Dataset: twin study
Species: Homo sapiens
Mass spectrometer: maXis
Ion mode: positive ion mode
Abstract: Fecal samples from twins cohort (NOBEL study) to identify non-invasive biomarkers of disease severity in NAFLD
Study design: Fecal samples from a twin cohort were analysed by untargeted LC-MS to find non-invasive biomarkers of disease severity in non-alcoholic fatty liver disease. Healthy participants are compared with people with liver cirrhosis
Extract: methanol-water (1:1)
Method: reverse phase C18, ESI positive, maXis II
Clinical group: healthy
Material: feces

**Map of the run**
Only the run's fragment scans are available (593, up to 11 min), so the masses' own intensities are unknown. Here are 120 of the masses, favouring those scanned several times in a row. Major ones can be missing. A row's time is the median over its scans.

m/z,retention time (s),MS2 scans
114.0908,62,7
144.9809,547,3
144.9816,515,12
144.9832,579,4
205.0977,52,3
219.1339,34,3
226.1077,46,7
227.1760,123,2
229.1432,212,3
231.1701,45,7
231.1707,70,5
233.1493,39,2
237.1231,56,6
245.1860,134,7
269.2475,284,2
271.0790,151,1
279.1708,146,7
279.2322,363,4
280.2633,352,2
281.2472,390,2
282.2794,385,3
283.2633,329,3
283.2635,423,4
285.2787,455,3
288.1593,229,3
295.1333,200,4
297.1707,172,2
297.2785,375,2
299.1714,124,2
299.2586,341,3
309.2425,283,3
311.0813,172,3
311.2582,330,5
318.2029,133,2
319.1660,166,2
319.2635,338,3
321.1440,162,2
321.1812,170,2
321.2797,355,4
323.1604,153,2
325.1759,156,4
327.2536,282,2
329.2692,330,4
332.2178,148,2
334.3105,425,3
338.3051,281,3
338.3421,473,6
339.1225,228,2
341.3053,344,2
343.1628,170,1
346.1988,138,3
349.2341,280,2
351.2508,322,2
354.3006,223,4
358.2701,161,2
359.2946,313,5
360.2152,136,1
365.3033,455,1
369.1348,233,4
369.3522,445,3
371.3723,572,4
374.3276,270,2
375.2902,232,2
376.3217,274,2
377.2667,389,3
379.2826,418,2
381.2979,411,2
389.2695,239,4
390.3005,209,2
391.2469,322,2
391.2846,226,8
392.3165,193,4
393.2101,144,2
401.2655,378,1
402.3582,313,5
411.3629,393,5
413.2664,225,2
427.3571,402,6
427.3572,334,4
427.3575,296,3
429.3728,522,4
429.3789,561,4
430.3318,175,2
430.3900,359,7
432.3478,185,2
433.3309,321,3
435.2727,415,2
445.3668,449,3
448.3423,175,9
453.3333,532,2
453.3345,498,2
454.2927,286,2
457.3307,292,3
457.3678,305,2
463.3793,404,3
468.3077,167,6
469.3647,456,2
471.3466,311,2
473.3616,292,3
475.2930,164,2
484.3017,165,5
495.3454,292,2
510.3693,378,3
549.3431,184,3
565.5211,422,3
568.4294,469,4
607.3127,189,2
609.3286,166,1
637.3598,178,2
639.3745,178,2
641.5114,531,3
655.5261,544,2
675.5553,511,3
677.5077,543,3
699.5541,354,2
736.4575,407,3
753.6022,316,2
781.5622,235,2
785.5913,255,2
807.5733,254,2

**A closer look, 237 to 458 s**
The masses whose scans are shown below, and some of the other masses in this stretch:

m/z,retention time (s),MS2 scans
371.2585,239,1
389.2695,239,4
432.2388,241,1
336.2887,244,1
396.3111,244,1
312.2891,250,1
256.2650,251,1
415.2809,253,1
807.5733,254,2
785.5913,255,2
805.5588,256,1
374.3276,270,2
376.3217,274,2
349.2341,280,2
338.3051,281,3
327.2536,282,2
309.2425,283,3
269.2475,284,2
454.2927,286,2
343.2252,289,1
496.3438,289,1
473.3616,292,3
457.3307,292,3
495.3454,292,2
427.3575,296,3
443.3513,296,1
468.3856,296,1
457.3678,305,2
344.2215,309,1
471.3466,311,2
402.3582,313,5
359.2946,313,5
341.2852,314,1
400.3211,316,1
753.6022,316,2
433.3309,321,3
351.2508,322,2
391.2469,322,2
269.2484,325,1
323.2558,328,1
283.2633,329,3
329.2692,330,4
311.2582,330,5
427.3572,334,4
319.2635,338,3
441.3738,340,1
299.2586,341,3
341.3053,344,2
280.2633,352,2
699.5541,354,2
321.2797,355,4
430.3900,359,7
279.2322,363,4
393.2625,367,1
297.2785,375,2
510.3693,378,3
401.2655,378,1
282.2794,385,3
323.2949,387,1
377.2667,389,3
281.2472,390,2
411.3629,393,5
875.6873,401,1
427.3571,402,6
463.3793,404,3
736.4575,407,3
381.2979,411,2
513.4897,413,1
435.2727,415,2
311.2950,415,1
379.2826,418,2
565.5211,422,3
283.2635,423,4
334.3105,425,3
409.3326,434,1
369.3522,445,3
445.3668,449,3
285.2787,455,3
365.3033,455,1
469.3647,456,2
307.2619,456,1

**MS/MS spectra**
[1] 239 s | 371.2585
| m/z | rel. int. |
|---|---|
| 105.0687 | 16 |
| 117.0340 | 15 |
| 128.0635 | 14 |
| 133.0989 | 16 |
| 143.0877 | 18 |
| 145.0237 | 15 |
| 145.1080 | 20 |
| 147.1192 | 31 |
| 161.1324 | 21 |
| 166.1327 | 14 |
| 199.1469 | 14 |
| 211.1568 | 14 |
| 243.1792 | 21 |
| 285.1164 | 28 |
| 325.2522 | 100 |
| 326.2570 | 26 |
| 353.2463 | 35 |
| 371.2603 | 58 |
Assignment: Neutral losses: H2O to 353.2463, CH2O2 to 325.2522. Fragments with one fitting formula: 166.1327 C9H16N3+, 161.1324 C12H17+, 105.0687 C8H9+. No confident formula. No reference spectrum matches.

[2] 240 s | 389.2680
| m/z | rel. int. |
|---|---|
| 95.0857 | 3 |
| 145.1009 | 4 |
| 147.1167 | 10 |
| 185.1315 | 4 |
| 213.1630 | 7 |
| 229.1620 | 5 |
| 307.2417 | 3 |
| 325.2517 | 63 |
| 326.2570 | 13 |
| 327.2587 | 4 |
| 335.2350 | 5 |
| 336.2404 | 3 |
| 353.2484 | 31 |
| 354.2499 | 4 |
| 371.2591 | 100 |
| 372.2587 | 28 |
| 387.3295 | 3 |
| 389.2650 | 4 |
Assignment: Tentatively 3,12-Diketocholanic acid, CC(CCC(=O)O)C1CCC2C3CCC4CC(=O)CCC4(C)C3CC(=O)C12C or a related isomer (C24H36O4, [M+H]+).
Assigned peaks: 147.1167 C11H15+ | 185.1315 C14H17+ | 213.1630 C16H21+ (loss of C8H16O4) | 325.2517 C23H33O+ (loss of CH2O2 + H2O) | 335.2350 C24H31O+ (loss of 3 H2O) | 353.2484 C24H33O2+ (loss of 2 H2O) | 371.2591 C24H35O3+ (loss of H2O) | 389.2650 C24H37O4+ precursor
Possible structures for C24H36O4 [M+H]+ (probability): 3,12-Diketocholanic acid, CC(CCC(=O)O)C1CCC2C3CCC4CC(=O)CCC4(C)C3CC(=O)C12C: 32% | 7,12-Dioxo-5beta-cholan-24-oic acid, CC(CCC(=O)O)C1CCC2C3C(=O)CC4CCCCC4(C)C3CC(=O)C12C: 5% | something else: 63%

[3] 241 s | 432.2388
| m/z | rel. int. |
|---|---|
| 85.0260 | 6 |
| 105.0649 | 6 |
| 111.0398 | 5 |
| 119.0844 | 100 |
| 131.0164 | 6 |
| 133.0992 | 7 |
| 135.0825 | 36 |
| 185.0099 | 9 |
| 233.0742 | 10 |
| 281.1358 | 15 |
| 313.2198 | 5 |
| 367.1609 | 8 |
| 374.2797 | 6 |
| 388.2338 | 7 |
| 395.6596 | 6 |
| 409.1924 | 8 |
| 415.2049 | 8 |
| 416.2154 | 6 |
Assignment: Ion formula C24H34NO6+; adduct and structure open. This scan alone may not settle the call.
Assigned peaks: 119.0844 C9H11+ | 281.1358 C15H21O5+ (loss of C9H13NO)

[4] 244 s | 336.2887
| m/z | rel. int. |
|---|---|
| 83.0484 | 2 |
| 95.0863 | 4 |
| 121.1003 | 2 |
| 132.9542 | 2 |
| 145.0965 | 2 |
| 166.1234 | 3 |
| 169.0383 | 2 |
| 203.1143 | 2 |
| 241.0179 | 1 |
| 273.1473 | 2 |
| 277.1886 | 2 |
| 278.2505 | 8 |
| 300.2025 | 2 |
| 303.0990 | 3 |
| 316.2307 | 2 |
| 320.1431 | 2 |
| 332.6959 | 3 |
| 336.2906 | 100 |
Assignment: Ion formula probably C21H38NO2+.

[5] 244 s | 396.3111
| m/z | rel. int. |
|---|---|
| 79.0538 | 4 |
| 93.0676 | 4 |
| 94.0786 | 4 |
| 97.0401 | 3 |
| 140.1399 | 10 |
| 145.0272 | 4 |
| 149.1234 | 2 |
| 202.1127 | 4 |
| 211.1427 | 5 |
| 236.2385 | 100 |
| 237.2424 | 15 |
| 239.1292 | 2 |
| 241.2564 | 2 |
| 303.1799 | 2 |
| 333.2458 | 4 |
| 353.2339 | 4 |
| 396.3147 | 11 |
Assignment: Ion formula probably C23H42NO4+. This scan alone may not settle the call.

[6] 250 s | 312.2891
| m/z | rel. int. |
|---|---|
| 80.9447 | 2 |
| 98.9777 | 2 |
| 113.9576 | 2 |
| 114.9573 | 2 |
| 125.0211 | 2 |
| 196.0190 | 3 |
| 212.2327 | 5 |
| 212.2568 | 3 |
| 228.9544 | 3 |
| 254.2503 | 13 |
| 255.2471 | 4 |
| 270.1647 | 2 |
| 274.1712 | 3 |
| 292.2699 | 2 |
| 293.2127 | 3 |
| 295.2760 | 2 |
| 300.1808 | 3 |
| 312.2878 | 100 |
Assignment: Ion formula probably C19H38NO2+.

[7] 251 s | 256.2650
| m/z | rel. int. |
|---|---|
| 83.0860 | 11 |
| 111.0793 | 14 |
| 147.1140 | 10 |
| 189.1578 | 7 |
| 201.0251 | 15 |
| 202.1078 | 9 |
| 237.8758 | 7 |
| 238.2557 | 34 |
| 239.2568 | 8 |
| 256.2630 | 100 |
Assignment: Ion formula C16H34NO+; adduct and structure open. This scan alone may not settle the call.

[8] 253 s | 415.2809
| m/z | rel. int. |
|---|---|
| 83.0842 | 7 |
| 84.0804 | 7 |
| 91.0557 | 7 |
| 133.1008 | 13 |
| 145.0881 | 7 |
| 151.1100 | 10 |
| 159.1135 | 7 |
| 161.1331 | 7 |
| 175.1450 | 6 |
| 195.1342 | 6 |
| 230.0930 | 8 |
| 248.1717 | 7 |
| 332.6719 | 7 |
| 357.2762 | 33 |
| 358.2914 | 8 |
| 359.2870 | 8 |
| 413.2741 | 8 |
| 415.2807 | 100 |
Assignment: Fragments with one fitting formula: 133.1008 C10H13+, 84.0804 C5H10N+, 83.0842 C6H11+. Possible markers: 84.0804 (lysine or pipecolate immonium). No confident formula. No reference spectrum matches.

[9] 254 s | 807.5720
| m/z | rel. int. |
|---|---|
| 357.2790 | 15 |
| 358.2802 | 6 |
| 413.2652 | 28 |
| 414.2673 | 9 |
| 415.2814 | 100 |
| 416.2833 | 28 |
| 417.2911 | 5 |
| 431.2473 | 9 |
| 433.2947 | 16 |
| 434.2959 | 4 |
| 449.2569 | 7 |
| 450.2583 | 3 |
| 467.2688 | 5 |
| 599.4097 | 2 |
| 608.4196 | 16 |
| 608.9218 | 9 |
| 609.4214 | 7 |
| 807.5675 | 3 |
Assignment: Ion formula C48H80NaO8+; adduct and structure open. This scan alone may not settle the call.
Assigned peaks: 357.2790 C24H37O2+ | 433.2947 C26H41O5+ | 807.5675 C48H80NaO8+ precursor

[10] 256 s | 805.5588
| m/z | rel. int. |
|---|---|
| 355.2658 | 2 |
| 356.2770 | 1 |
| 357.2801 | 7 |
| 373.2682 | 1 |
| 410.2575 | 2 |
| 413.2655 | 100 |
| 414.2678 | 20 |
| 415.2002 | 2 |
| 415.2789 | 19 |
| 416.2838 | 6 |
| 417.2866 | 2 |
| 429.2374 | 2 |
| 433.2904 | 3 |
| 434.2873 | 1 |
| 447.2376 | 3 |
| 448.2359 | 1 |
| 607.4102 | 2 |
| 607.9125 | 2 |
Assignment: Ion formula probably C48H78NaO8+. This ion alone may not settle the call.
Assigned peaks: 415.2789 C24H40NaO4+

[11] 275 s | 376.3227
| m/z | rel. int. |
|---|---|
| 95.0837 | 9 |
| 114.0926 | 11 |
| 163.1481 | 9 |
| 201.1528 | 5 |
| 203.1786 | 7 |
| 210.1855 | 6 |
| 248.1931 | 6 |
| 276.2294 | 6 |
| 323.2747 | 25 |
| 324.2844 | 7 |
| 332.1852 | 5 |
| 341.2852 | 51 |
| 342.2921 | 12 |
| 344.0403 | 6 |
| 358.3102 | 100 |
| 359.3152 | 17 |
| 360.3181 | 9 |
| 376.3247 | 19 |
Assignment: Tentatively CC(CCC(N)=O)C1CCC2C3CCC4CC(O)CCC4(C)C3CCC12C (C24H41NO2, [M+H]+). This scan alone may not settle the call.
Assigned peaks: 163.1481 C12H19+ | 203.1786 C15H23+ (loss of C9H19NO2) | 210.1855 C13H24NO+ (loss of C11H18O) | 276.2294 C18H30NO+ (loss of C6H12O) | 342.2921 C24H38O+• | 358.3102 C24H40NO+ (loss of H2O)
Possible structures (probability): CC(CCC(N)=O)C1CCC2C3CCC4CC(O)CCC4(C)C3CCC12C as [M+H]+: 65% | CC(CCC=O)C1CCC2C3CC=C4CC(O)CCC4(C)C3CCC12C as [M+NH4]+: 6% | something else: 29%

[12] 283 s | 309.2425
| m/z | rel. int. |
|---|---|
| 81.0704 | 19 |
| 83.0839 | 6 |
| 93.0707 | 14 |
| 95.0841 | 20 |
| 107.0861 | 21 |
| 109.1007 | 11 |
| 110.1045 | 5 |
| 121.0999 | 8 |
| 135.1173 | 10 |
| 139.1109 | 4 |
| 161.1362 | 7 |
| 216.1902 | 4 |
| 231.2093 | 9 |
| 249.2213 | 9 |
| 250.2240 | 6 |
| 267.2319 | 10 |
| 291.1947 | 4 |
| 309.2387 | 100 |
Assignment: Neutral losses: C2H2O to 267.2319, C2H4O2 to 249.2213. Tentative formulas, best first: C19H33O3+, score 0.72. Assuming C19H33O3+: assigned ions: 267.2319 C17H31O2+, 249.2213 C17H29O+, 231.2093 C17H27+, 139.1109 C9H15O+, 135.1173 C10H15+, 121.0999 C9H13+, 109.1007 C8H13+, 107.0861 C8H11+, 95.0841 C7H11+, 81.0704 C6H9+. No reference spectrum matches. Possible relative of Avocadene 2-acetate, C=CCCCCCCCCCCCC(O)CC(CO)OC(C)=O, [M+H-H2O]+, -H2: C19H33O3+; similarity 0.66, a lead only.

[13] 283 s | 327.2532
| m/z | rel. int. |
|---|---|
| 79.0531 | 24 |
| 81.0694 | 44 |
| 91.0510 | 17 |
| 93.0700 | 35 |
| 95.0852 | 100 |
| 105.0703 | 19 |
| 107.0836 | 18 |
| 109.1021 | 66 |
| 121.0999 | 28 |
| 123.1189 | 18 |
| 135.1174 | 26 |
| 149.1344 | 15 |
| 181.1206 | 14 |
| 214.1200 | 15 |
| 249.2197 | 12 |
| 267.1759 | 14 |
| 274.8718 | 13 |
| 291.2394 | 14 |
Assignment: C19H35O4+; most likely C19H34O4 as [M+H]+. No structure assigned.
Assigned peaks: 79.0531 C6H7+ | 81.0694 C6H9+ | 93.0700 C7H9+ | 95.0852 C7H11+ | 105.0703 C8H9+ | 121.0999 C9H13+ | 135.1174 C10H15+ (loss of C9H20O4) | 181.1206 C11H17O2+ (loss of C8H18O2) | 249.2197 C17H29O+ (loss of C2H6O3)

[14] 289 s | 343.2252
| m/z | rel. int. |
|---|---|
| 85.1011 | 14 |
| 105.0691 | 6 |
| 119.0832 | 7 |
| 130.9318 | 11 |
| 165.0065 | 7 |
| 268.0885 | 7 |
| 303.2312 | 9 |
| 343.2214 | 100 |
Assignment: Ion formula probably C20H32NaO3+. This ion alone may not settle the call.
Assigned peaks: 85.1011 C6H13+ | 105.0691 C8H9+ | 303.2312 C20H31O2+ (loss of HNaO) | 343.2214 C20H32NaO3+ precursor

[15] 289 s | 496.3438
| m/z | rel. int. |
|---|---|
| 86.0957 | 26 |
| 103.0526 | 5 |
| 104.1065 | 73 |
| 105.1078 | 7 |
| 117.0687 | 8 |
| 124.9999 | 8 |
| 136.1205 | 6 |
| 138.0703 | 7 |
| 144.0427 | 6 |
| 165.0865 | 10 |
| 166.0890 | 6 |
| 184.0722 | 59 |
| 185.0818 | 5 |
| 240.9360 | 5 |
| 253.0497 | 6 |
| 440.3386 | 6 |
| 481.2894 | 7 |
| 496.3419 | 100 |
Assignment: Fragments with one fitting formula: 117.0687 C9H9+, 104.1065 C5H14NO+, 86.0957 C5H12N+. Possible markers: 104.1065 (choline). No confident formula. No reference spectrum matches.

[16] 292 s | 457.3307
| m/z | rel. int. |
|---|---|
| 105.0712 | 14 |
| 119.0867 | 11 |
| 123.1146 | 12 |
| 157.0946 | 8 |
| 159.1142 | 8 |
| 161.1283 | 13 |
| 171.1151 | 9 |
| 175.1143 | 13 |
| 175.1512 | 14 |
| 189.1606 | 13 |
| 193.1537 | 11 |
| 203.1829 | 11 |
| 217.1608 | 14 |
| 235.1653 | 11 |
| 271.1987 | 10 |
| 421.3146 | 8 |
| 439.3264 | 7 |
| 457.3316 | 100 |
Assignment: Ion formula probably C29H45O4+. This scan alone may not settle the call.

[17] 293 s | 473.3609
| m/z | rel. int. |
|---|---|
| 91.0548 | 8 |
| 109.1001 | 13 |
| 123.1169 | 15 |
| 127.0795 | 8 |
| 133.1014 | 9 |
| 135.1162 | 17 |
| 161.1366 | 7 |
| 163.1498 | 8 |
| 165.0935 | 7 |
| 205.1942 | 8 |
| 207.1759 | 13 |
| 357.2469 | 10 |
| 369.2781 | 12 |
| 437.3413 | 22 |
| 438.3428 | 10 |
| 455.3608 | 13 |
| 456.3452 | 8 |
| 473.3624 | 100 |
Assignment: Ion formula C30H49O4+; adduct and structure open.

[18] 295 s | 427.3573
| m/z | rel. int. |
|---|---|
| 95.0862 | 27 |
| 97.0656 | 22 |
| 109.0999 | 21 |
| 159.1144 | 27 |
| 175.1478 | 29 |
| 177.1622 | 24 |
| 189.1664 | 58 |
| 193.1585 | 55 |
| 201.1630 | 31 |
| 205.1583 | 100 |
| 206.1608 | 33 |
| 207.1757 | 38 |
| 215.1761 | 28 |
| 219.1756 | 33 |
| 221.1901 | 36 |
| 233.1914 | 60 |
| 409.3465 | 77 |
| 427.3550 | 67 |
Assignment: C29H47O2+; most likely C29H46O2 as [M+H]+. No structure assigned.
Assigned peaks: 95.0862 C7H11+ | 109.0999 C8H13+ | 175.1478 C13H19+ | 177.1622 C13H21+ | 193.1585 C13H21O+ | 201.1630 C15H21+ | 205.1583 C14H21O+ | 221.1901 C15H25O+ | 409.3465 C29H45O+ (loss of H2O) | 427.3550 C29H47O2+ precursor

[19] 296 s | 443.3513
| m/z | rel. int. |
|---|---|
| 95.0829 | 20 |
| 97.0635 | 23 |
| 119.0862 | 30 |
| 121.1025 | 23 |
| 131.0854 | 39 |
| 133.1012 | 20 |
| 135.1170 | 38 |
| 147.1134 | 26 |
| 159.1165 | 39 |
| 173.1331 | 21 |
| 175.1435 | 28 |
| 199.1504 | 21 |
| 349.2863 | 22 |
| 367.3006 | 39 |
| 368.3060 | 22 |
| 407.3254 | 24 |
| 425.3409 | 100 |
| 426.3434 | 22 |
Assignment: Ion formula C29H47O3+; adduct and structure open.

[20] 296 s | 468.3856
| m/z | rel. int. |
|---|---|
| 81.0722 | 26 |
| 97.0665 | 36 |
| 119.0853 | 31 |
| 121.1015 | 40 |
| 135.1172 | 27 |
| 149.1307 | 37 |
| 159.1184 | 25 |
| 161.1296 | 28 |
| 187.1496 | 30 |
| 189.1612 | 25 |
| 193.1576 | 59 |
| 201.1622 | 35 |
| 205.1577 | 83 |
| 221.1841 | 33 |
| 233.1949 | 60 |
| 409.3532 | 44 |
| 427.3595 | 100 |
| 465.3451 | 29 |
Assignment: Fragments with one fitting formula: 135.1172 C10H15+, 121.1015 C9H13+, 119.0853 C9H11+. No confident formula. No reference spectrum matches.

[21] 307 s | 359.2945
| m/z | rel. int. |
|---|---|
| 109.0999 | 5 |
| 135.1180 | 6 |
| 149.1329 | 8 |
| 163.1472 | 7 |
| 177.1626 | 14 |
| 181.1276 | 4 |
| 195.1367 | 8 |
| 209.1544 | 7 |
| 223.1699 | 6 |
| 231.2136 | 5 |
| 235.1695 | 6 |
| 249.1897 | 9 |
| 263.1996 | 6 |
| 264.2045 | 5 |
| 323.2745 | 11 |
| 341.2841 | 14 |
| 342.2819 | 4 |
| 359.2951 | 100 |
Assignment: Ion formula C24H39O2+; adduct and structure open. This scan alone may not settle the call.

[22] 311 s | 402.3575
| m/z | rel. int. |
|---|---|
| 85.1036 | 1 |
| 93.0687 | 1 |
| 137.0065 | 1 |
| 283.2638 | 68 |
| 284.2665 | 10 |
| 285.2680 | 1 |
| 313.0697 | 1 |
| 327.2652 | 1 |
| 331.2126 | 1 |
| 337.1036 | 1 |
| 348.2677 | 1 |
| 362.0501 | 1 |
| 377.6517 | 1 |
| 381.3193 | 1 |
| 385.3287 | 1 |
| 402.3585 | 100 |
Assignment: Ion formula C23H48NO4+; adduct and structure open. This scan alone may not settle the call.
Assigned peaks: 283.2638 C18H35O2+ (loss of C5H13NO2) | 402.3585 C23H48NO4+ precursor

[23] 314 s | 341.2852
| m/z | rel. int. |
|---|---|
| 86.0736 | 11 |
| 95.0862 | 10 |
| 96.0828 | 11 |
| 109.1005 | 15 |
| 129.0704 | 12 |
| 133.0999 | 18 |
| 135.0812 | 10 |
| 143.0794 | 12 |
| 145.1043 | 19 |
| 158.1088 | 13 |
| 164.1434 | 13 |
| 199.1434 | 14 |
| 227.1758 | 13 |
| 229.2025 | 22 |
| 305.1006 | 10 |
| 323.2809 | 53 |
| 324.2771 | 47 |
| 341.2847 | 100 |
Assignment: Ion formula C24H37O+; adduct and structure open. This scan alone may not settle the call. Much of the strong signal is not assigned to this ion.

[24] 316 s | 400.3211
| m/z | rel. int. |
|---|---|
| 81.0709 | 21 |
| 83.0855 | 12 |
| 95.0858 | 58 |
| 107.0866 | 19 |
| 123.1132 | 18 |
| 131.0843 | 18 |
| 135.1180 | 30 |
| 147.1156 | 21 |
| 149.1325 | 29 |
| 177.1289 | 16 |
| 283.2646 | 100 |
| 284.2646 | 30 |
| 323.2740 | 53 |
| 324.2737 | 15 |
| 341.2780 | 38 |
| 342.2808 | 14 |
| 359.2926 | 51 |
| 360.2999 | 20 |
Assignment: Ion formula C26H42NO2+; adduct and structure open. This scan alone may not settle the call.

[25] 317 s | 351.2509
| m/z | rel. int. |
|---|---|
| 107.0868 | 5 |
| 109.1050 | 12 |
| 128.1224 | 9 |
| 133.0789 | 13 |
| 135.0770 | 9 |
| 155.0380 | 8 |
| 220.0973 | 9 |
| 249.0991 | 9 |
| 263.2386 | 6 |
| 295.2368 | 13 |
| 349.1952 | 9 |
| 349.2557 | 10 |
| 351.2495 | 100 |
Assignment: Ion formula C19H36NaO4+; adduct and structure open. This ion alone may not settle the call.

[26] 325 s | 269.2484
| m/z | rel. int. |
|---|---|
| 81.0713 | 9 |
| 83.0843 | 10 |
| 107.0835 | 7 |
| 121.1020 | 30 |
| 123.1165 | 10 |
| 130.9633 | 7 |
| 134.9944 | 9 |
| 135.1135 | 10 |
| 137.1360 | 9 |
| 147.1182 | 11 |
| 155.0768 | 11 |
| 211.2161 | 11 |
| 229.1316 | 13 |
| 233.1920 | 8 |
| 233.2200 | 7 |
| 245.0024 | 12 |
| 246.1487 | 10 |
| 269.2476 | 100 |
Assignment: Ion formula C17H33O2+; adduct and structure open. This scan alone may not settle the call.

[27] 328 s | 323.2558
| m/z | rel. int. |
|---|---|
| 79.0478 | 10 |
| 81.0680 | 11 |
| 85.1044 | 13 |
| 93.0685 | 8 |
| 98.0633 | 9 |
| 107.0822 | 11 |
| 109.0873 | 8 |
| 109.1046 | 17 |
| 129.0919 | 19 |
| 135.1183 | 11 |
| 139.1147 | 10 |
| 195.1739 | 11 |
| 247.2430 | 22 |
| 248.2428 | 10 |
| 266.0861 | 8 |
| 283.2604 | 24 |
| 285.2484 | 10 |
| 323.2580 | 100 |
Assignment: Ion formula probably C20H35O3+. This scan alone may not settle the call.

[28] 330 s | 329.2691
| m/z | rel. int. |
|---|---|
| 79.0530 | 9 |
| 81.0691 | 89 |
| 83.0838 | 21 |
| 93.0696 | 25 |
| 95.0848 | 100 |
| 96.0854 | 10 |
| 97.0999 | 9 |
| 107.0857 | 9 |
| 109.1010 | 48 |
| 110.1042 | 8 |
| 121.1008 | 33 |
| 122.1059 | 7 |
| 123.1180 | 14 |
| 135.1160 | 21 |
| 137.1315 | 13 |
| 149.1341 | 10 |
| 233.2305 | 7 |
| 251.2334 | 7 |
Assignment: Tentatively Avocadene 1-acetate, C=CCCCCCCCCCCCC(O)CC(O)COC(C)=O or a related isomer (C19H36O4, [M+H]+). Likely class: Fatty Acyls.
Assigned peaks: 79.0530 C6H7+ | 81.0691 C6H9+ | 93.0696 C7H9+ | 95.0848 C7H11+ | 97.0999 C7H13+ | 107.0857 C8H11+ | 109.1010 C8H13+ | 121.1008 C9H13+ | 135.1160 C10H15+ | 137.1315 C10H17+ (loss of C9H20O4)

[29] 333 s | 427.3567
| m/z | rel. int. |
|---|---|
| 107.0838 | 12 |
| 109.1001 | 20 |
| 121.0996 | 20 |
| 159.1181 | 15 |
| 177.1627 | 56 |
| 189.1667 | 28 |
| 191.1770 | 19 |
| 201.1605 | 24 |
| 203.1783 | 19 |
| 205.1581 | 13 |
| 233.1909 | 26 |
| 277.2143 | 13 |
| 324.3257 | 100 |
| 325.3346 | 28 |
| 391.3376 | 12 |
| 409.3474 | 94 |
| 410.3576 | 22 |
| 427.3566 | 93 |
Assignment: Ion formula C29H47O2+; adduct and structure open.

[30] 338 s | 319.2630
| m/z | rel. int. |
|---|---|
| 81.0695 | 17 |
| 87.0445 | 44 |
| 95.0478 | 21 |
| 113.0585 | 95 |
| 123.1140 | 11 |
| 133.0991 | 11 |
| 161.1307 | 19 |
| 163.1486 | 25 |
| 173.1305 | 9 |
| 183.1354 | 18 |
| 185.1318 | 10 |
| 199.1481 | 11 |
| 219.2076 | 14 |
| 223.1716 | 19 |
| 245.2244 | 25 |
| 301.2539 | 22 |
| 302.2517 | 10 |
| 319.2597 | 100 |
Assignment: Ion formula probably C21H35O2+. This scan alone may not settle the call.
Assigned peaks: 81.0695 C6H9+ | 87.0445 C4H7O2+ | 95.0478 C6H7O+ | 113.0585 C6H9O2+ | 163.1486 C12H19+ (loss of C9H16O2) | 245.2244 C18H29+ (loss of C3H6O2) | 319.2597 C21H35O2+ precursor

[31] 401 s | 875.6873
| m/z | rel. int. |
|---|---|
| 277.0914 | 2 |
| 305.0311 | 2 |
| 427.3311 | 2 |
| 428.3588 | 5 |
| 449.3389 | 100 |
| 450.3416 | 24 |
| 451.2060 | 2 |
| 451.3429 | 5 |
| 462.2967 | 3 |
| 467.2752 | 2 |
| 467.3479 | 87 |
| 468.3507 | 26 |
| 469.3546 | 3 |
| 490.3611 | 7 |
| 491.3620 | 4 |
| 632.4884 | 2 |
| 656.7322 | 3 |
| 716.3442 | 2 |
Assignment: Ion formula probably C58H92NaO4+. This ion alone may not settle the call.

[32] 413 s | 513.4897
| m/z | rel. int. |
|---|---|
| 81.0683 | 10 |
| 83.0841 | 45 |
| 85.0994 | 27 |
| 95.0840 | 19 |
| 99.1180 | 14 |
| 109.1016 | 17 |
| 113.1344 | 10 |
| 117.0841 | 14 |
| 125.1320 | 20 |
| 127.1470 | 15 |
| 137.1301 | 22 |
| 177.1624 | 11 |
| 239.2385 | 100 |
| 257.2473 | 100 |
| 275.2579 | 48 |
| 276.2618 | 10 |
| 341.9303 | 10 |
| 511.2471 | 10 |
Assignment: Ion formula probably C32H65O4+. This scan alone may not settle the call.

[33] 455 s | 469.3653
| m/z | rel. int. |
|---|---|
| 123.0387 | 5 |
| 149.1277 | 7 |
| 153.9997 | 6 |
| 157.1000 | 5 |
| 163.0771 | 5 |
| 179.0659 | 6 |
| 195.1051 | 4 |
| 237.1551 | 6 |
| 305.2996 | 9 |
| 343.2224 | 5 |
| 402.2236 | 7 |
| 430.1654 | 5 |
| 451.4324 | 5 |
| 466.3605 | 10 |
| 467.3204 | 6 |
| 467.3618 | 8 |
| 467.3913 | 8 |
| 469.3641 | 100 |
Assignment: Ion formula probably C29H50NaO3+. This ion alone may not settle the call.

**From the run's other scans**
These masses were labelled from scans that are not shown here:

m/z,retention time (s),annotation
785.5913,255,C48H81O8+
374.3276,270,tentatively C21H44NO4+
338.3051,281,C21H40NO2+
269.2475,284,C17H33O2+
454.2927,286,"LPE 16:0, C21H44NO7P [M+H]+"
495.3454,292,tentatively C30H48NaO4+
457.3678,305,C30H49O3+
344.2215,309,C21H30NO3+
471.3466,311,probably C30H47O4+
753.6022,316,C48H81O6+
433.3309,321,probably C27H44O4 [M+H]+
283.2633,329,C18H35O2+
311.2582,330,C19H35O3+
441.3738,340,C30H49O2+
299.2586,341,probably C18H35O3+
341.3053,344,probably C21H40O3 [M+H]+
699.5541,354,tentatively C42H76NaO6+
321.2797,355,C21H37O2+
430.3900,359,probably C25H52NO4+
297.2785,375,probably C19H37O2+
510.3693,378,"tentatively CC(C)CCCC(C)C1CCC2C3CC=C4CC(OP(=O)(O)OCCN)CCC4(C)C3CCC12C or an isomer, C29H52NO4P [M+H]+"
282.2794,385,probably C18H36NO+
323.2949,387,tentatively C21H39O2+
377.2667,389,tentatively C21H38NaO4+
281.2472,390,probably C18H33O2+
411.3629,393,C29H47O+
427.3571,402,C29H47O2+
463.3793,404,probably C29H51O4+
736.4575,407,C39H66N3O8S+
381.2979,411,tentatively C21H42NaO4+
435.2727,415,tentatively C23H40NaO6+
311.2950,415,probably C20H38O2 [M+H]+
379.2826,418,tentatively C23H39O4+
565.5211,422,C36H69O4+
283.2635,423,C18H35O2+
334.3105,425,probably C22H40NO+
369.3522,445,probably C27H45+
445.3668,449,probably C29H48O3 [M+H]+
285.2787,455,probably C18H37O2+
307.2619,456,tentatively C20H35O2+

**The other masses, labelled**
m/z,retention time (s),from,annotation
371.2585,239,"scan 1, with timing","probably [M+H-H2O]+ of the molecule that gives 389.2695 (tentatively 3,12-Diketocholanic acid or an isomer)"
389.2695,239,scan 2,"tentatively 3,12-Diketocholanic acid or an isomer, C24H36O4 [M+H]+"
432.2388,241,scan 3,probably C24H34NO6+
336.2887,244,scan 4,tentatively C21H38NO2+
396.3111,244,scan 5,tentatively C23H42NO4+
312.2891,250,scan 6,tentatively C19H38NO2+
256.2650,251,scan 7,probably C16H34NO+
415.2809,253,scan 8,unknown
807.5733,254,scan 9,probably C48H80NaO8+
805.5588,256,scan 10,tentatively C48H78NaO8+
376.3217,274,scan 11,"tentatively CC(CCC(N)=O)C1CCC2C3CCC4CC(O)CCC4(C)C3CCC12C, C24H41NO2 [M+H]+"
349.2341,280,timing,probably [M+Na]+ of the molecule that gives 327.2536 (C19H34O4)
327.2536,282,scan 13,probably C19H34O4 [M+H]+
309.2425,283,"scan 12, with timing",probably [M+H-H2O]+ of the molecule that gives 327.2536 (C19H34O4)
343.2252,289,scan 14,tentatively C20H32NaO3+
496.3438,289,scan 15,unknown
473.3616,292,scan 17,probably C30H49O4+
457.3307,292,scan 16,tentatively C29H45O4+
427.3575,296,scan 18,probably C29H46O2 [M+H]+
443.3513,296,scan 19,probably C29H47O3+
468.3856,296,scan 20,unknown
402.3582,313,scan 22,probably C23H48NO4+
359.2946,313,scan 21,probably C24H39O2+
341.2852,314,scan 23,probably C24H37O+ (the spectrum may be mixed)
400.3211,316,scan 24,probably C26H42NO2+
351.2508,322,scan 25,probably C19H36NaO4+
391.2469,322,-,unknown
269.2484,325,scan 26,probably C17H33O2+
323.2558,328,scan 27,tentatively C20H35O3+
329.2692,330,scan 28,"tentatively Avocadene 1-acetate or an isomer, C19H36O4 [M+H]+"
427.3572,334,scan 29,probably C29H47O2+
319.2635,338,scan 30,tentatively C21H35O2+
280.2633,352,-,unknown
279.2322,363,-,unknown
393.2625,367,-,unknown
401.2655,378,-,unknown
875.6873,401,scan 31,tentatively C58H92NaO4+
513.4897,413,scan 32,tentatively C32H65O4+
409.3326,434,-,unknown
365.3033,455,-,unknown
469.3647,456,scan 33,tentatively C29H50NaO3+

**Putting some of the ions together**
- At 239 s, 2 masses probably come from one molecule, tentatively 3,12-Diketocholanic acid or an isomer (C24H36O4): 389.2695 [M+H]+ and 371.2585 [M+H-H2O]+.
- At 282 s, 3 masses probably come from one molecule, C19H34O4: 327.2536 [M+H]+, 349.2341 [M+Na]+ and 309.2425 [M+H-H2O]+.